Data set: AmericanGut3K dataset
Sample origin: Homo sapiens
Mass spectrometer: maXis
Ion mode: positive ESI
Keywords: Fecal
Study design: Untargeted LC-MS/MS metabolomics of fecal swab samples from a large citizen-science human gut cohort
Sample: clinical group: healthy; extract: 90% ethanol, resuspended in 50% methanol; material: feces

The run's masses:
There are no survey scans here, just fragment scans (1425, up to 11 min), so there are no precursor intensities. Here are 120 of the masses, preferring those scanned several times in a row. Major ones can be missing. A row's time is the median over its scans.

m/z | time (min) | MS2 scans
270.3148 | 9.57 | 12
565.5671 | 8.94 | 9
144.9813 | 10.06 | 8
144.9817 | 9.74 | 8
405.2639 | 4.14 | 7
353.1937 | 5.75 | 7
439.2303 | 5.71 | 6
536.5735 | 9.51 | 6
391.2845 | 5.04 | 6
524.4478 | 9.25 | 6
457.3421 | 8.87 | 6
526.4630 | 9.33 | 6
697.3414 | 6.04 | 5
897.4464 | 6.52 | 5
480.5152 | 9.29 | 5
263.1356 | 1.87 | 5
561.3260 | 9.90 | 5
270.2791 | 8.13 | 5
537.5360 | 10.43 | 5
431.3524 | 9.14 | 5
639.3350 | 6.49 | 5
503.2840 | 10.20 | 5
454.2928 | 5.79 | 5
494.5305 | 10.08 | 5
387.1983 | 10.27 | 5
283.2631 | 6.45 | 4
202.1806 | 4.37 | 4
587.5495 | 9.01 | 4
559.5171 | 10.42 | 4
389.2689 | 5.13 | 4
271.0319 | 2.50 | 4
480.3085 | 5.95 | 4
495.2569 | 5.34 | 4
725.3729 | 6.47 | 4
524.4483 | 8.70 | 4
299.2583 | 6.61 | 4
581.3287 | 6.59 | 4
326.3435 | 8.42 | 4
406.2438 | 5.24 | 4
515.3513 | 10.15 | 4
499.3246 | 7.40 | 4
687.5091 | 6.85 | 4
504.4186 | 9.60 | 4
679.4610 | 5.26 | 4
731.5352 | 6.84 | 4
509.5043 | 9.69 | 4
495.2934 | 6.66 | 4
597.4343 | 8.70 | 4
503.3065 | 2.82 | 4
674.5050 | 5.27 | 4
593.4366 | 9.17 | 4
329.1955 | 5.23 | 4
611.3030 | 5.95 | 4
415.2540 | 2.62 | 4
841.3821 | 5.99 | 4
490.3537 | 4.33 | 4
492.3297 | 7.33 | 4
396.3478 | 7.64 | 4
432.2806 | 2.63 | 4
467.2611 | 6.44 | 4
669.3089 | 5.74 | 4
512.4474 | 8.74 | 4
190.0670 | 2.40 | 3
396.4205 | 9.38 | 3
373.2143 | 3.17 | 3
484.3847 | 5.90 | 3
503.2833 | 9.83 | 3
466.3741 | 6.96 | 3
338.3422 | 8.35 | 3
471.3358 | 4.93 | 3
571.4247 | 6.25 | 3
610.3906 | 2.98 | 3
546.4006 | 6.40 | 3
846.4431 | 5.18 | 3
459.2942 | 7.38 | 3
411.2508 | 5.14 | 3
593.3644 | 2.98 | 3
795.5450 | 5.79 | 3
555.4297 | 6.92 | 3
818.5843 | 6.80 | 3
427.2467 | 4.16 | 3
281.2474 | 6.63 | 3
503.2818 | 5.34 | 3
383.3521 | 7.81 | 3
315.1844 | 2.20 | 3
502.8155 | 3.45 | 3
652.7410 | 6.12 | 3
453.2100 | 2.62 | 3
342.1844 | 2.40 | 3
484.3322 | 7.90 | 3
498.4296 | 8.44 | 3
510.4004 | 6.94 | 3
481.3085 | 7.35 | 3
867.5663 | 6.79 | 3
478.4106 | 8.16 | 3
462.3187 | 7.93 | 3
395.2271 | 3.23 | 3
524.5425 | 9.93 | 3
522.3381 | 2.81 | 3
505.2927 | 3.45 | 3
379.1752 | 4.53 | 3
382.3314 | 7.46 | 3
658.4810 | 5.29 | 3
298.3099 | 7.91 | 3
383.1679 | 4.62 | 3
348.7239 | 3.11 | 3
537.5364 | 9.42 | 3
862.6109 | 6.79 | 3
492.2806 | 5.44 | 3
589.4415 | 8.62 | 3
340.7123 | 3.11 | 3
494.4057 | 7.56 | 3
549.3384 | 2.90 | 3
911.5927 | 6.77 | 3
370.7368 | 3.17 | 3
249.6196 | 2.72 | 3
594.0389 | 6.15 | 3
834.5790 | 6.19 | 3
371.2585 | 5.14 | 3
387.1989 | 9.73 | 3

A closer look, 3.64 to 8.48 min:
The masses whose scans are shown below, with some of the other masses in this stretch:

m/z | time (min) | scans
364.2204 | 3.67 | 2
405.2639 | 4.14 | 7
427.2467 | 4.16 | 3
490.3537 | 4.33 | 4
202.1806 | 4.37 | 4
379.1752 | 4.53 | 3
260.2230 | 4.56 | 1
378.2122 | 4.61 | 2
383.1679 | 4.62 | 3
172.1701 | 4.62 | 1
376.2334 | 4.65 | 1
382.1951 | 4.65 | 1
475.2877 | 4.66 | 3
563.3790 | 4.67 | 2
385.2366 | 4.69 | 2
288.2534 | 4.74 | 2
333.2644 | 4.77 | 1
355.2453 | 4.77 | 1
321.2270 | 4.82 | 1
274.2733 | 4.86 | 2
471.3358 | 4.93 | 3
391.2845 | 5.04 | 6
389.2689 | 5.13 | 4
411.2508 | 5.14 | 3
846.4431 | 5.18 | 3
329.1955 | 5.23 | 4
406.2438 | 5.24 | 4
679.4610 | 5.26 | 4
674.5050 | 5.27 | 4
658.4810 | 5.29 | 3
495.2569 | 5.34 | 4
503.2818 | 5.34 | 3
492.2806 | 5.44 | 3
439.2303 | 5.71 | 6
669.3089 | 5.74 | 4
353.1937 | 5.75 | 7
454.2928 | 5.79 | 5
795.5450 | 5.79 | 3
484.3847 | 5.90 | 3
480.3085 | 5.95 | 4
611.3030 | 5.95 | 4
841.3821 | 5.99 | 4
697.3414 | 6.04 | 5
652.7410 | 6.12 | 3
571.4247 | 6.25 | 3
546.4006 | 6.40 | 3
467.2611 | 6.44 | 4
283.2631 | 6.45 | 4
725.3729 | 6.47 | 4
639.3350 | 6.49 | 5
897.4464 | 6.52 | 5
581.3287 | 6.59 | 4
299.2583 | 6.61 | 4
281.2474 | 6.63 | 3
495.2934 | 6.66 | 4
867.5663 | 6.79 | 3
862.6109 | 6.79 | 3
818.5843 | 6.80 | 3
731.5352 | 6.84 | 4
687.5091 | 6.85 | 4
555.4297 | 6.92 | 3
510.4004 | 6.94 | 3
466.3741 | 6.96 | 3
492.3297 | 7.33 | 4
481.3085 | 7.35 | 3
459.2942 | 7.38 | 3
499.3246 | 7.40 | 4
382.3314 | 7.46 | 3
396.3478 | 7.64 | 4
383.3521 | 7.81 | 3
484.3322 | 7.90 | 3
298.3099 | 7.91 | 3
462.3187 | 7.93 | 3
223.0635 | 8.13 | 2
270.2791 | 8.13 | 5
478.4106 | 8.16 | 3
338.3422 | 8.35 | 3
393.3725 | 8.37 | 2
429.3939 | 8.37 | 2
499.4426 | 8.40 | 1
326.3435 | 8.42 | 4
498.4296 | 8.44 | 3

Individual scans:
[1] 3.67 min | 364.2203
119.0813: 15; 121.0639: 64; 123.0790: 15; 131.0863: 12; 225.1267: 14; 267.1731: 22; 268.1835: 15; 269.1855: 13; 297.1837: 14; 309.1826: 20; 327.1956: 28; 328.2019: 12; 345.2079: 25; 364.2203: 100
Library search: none. No confident formula.

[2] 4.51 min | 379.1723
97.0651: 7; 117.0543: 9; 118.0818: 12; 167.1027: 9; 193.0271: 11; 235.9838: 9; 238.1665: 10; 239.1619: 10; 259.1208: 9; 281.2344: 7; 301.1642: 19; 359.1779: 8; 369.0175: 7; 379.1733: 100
Ion formula probably C18H28NaO7+. This scan alone may not settle the call.

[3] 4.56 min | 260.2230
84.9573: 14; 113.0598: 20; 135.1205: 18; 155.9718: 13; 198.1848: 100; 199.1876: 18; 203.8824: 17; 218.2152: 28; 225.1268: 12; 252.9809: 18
Ion formula probably C14H30NO3+. This scan alone may not settle the call.

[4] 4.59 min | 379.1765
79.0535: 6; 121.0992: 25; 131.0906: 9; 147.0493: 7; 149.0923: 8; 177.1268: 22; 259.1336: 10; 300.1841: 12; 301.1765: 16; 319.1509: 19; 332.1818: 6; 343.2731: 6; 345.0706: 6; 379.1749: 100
Ion formula probably C20H27O7+. This scan alone may not settle the call.

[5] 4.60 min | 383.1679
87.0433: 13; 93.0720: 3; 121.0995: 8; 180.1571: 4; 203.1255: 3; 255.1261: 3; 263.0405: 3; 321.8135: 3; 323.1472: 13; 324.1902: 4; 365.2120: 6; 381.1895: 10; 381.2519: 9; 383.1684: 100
Ion formula probably C17H28NaO8+.

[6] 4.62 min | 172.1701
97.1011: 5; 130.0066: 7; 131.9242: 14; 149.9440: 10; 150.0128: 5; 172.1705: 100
Ion formula probably C10H22NO+.

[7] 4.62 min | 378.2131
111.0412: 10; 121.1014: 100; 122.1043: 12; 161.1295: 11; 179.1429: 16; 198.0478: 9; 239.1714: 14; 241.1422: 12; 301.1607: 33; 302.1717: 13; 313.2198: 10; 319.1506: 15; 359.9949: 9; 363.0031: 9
Ion formula probably C17H32NO8+. This scan alone may not settle the call. Estimated probability 0.78.

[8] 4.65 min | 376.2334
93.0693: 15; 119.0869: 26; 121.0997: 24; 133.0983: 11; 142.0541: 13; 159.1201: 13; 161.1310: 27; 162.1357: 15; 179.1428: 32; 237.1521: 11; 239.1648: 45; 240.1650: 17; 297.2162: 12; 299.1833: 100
C18H34NO7+; most likely C18H30O7 as [M+NH4]+. No structure assigned. This scan alone may not settle the call. Estimated probability 0.89.

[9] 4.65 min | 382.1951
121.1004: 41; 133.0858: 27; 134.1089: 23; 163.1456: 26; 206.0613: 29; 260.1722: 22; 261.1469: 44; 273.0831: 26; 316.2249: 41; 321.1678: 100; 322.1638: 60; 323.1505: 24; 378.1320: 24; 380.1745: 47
Ion formula probably C22H25FN3O2+. This scan alone may not settle the call.

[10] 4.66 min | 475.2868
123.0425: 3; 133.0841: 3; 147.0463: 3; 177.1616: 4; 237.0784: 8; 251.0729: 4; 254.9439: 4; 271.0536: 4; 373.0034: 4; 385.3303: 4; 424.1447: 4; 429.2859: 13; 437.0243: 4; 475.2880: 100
Ion formula probably C28H43O4S+. This scan alone may not settle the call.

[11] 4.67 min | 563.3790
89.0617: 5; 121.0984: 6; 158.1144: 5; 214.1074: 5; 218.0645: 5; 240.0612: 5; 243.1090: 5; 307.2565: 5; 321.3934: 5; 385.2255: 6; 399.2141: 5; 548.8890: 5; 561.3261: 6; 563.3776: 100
Ion formula probably C27H56NaO10+. Another ion of the same compound would help confirm this.

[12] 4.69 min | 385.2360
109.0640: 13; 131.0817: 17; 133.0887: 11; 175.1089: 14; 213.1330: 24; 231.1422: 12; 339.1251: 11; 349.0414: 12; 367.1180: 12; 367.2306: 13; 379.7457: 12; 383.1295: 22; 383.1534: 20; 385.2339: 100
Ion formula probably C24H33O4+. This scan alone may not settle the call. Much of the strong signal is not assigned to this ion.

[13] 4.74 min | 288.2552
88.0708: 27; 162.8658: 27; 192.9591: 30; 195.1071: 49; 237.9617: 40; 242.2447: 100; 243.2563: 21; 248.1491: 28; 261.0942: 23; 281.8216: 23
Ion formula C16H34NO3+; adduct and structure open. This scan alone may not settle the call.

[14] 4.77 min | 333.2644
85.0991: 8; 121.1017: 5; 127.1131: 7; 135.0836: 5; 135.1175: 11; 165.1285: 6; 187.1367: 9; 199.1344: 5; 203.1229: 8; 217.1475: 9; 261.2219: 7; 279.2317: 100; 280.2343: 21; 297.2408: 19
C18H37O5+; most likely C18H36O5 as [M+H]+. No structure assigned. Estimated probability 0.80. Class: Fatty Acyls.
Structure candidates for C18H36O5 [M+H]+, most likely first:
Isophloionolic acid, O=C(O)CCCCCCCC(O)C(O)CCCCCCCCO: 0.09
9,10,12-trihydroxyoctadecanoic acid, CCCCCCC(O)CC(O)C(O)CCCCCCCC(=O)O: 0.09
none of these: 0.82

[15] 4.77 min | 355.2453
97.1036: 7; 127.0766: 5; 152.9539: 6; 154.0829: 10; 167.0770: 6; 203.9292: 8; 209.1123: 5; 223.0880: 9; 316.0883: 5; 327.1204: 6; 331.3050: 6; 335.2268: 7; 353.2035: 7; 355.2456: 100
Comes out with scan 14, and the two masses fit one molecule, C18H36O5, as [M+H]+ there and [M+Na]+ here. So this ion is probably C18H36NaO5+.

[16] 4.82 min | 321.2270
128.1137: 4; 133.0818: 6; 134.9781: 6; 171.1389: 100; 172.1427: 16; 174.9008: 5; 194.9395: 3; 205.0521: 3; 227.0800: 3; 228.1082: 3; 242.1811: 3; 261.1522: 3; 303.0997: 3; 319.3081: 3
Ion formula C16H33O6+; adduct and structure open. This scan alone may not settle the call.

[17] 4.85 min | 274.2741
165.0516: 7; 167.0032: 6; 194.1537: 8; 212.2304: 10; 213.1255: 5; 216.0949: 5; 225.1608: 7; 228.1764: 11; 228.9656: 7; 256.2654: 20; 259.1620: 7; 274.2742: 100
Ion formula probably C16H36NO2+.

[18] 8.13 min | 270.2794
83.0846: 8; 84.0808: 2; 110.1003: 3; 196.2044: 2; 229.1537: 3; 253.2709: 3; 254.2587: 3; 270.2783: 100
Ion formula probably C17H36NO+. Estimated probability 0.87.
Structure candidates for C17H35NO [M+H]+, most likely first:
4-(4-heptyl-4-methylpiperidin-1-yl)butan-1-ol, CCCCCCCC1(C)CCN(CCCCO)CC1: 0.13
N-heptadecylidenehydroxylamine, CCCCCCCCCCCCCCCCC=NO: 0.06
none of these: 0.81

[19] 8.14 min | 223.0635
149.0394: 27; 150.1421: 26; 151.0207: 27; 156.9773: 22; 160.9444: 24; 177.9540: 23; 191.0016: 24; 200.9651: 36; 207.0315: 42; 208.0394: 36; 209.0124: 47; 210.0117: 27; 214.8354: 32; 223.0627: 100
Ion formula probably C9H19S3+. This scan alone may not settle the call. Much of the strong signal is not assigned to this ion.

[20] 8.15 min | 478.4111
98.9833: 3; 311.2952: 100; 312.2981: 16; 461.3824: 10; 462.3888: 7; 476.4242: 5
Ion formula C26H56NO6+; adduct and structure open. Much of the strong signal is not assigned to this ion.

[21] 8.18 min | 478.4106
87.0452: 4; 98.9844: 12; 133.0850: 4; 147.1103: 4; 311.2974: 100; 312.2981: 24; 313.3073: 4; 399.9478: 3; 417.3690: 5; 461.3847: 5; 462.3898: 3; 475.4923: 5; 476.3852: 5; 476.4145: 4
Ion formula C26H56NO6+; adduct and structure open. Much of the strong signal is not assigned to this ion.

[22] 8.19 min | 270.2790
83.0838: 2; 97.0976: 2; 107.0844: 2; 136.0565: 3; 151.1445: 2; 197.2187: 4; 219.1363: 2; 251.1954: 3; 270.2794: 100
Ion formula probably C17H36NO+.

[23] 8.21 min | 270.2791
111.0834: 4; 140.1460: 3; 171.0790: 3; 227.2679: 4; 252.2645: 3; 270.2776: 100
Ion formula probably C17H36NO+.

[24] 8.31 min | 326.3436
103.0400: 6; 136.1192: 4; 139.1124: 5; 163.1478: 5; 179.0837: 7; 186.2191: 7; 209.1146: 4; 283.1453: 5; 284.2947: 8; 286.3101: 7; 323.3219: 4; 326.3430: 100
Ion formula probably C21H44NO+. This scan alone may not settle the call.

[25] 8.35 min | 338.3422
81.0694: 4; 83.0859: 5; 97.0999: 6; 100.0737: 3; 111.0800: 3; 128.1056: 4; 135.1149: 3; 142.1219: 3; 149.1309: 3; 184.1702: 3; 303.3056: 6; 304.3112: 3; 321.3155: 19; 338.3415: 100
Tentatively the lipid FA 22:1 amide (C22H43NO, [M+H]+). Estimated probability 0.62.

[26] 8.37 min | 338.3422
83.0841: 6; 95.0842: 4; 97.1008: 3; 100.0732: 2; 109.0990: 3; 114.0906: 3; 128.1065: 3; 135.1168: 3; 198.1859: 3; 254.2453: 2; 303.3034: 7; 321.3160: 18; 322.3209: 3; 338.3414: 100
Tentatively the lipid FA 22:1 amide (C22H43NO, [M+H]+). Estimated probability 0.50.

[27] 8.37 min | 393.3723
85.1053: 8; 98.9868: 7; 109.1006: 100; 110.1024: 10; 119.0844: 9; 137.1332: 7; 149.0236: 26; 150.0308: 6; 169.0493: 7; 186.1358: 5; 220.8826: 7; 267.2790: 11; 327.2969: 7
Ion formula probably C26H49O2+. This scan alone may not settle the call. Estimated probability 0.79.

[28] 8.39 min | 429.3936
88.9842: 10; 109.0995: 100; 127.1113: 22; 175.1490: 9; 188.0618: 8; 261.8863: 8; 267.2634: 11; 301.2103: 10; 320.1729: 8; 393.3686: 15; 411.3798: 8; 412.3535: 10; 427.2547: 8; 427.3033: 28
Ion formula C26H53O4+; adduct and structure open. This scan alone may not settle the call. Much of the strong signal is not assigned to this ion.

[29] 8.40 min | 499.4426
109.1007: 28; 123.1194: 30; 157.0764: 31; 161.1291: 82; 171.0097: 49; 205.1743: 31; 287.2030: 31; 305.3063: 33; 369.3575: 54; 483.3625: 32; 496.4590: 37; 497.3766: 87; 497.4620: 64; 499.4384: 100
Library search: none. No confident formula. Fragments with one fitting formula: 109.1007 C8H13+.

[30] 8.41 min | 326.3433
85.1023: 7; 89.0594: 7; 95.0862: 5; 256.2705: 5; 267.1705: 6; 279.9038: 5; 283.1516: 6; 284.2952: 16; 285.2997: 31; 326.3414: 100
Ion formula probably C21H44NO+. This scan alone may not settle the call.

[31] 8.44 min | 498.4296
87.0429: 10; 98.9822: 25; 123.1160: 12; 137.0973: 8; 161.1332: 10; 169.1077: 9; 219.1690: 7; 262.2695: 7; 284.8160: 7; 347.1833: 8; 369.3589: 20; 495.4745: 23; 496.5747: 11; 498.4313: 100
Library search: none. No confident formula. Fragments with one fitting formula: 169.1077 C7H13N4O+, 123.1160 C9H15+, 87.0429 C4H7O2+.

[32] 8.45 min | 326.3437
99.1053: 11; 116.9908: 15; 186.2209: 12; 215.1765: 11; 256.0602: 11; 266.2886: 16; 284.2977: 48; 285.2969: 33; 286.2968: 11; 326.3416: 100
Ion formula probably C21H44NO+. This scan alone may not settle the call.

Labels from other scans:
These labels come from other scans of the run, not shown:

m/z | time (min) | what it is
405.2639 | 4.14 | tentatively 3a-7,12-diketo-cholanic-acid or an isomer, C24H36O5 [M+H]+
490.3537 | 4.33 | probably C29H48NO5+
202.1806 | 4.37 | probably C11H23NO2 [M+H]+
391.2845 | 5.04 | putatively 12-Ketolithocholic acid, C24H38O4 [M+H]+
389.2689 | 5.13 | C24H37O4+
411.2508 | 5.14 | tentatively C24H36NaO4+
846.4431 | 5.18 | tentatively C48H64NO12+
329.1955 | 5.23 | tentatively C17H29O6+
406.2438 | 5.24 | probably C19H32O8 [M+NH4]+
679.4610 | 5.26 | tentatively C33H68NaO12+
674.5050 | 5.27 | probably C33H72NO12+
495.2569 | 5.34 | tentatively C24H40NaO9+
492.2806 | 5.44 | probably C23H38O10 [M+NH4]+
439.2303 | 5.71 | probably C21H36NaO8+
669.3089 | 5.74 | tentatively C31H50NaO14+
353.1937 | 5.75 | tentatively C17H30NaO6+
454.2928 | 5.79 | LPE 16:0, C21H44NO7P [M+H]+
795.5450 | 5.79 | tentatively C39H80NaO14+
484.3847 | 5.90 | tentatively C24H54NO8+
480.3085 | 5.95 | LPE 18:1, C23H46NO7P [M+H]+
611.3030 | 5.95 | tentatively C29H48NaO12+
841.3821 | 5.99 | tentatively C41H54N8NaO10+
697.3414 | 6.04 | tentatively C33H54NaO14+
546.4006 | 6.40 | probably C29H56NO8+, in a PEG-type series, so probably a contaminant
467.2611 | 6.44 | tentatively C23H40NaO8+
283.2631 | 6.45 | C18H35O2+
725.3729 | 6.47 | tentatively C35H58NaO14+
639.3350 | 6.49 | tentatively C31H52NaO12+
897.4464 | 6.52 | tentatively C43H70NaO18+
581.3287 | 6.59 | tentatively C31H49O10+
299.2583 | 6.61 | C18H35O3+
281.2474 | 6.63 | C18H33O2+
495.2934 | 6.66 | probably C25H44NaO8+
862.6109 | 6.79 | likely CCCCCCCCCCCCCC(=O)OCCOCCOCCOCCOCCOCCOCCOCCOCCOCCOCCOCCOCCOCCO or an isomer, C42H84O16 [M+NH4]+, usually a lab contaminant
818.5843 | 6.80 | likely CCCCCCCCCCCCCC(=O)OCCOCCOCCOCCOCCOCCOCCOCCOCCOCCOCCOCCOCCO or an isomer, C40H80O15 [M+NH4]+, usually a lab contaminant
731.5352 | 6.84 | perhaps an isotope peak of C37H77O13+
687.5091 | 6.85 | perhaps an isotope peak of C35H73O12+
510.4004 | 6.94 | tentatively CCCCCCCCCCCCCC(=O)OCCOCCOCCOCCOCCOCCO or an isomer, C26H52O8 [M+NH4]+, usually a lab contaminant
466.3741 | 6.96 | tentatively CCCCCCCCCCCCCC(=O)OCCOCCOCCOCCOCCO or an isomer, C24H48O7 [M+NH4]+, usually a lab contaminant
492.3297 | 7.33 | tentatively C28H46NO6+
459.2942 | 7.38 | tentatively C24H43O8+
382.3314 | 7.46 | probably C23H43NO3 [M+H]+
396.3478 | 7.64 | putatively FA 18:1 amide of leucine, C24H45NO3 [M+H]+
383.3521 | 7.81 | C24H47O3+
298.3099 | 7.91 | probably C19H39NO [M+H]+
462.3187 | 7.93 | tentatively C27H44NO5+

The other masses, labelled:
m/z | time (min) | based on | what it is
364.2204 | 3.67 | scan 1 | unknown
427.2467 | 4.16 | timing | probably [M+Na]+ of the molecule that gives 405.2639 (tentatively 3a-7,12-diketo-cholanic-acid or an isomer)
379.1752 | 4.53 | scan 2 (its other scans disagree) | tentatively C18H28NaO7+
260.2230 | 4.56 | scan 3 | tentatively C14H30NO3+
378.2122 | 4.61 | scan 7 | tentatively C17H32NO8+
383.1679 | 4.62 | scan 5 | tentatively C17H28NaO8+
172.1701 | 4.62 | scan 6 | tentatively C10H22NO+
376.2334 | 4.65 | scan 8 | probably C18H30O7 [M+NH4]+
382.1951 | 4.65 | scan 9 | tentatively C22H25FN3O2+
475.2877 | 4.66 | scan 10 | tentatively C28H43O4S+
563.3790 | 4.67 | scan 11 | tentatively C27H56NaO10+
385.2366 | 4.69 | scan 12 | tentatively C24H33O4+ (the spectrum may be mixed)
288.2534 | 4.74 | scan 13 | probably C16H34NO3+
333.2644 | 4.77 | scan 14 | probably C18H36O5 [M+H]+
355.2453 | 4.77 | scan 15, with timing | probably [M+Na]+ of the molecule that gives 333.2644 (C18H36O5)
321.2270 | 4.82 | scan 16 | probably C16H33O6+
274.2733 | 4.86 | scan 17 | tentatively C16H36NO2+
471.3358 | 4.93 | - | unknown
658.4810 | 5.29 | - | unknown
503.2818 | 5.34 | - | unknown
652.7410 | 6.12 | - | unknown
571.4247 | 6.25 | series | likely an ethoxylated polymer, in a series with steps of C2H4O
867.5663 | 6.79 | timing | probably [M+Na]+ of the molecule that gives 862.6109 (C42H84O16), usually a lab contaminant
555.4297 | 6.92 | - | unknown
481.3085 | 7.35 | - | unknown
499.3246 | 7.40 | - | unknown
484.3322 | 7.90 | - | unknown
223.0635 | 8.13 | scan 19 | tentatively C9H19S3+ (the spectrum may be mixed)
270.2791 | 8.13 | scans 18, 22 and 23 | tentatively C17H36NO+
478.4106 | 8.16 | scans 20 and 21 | probably C26H56NO6+ (the spectrum may be mixed)
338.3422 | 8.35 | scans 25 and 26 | tentatively FA 22:1 amide, C22H43NO [M+H]+, usually a lab contaminant
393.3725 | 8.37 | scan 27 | tentatively C26H49O2+
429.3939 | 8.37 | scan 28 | probably C26H53O4+ (the spectrum may be mixed)
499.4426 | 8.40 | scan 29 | unknown
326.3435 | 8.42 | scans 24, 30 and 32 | tentatively C21H44NO+
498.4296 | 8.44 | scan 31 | unknown

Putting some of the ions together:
- At 4.14 min, 2 masses probably come from one molecule, tentatively 3a-7,12-diketo-cholanic-acid or an isomer (C24H36O5): 405.2639 [M+H]+ and 427.2467 [M+Na]+.
- At 4.77 min, 2 masses probably come from one molecule, C18H36O5: 333.2644 [M+H]+ and 355.2453 [M+Na]+.
- At 6.79 min, 2 masses probably come from one molecule, likely CCCCCCCCCCCCCC(=O)OCCOCCOCCOCCOCCOCCOCCOCCOCCOCCOCCOCCOCCOCCO or an isomer (C42H84O16), usually a lab contaminant: 862.6109 [M+NH4]+ and 867.5663 [M+Na]+.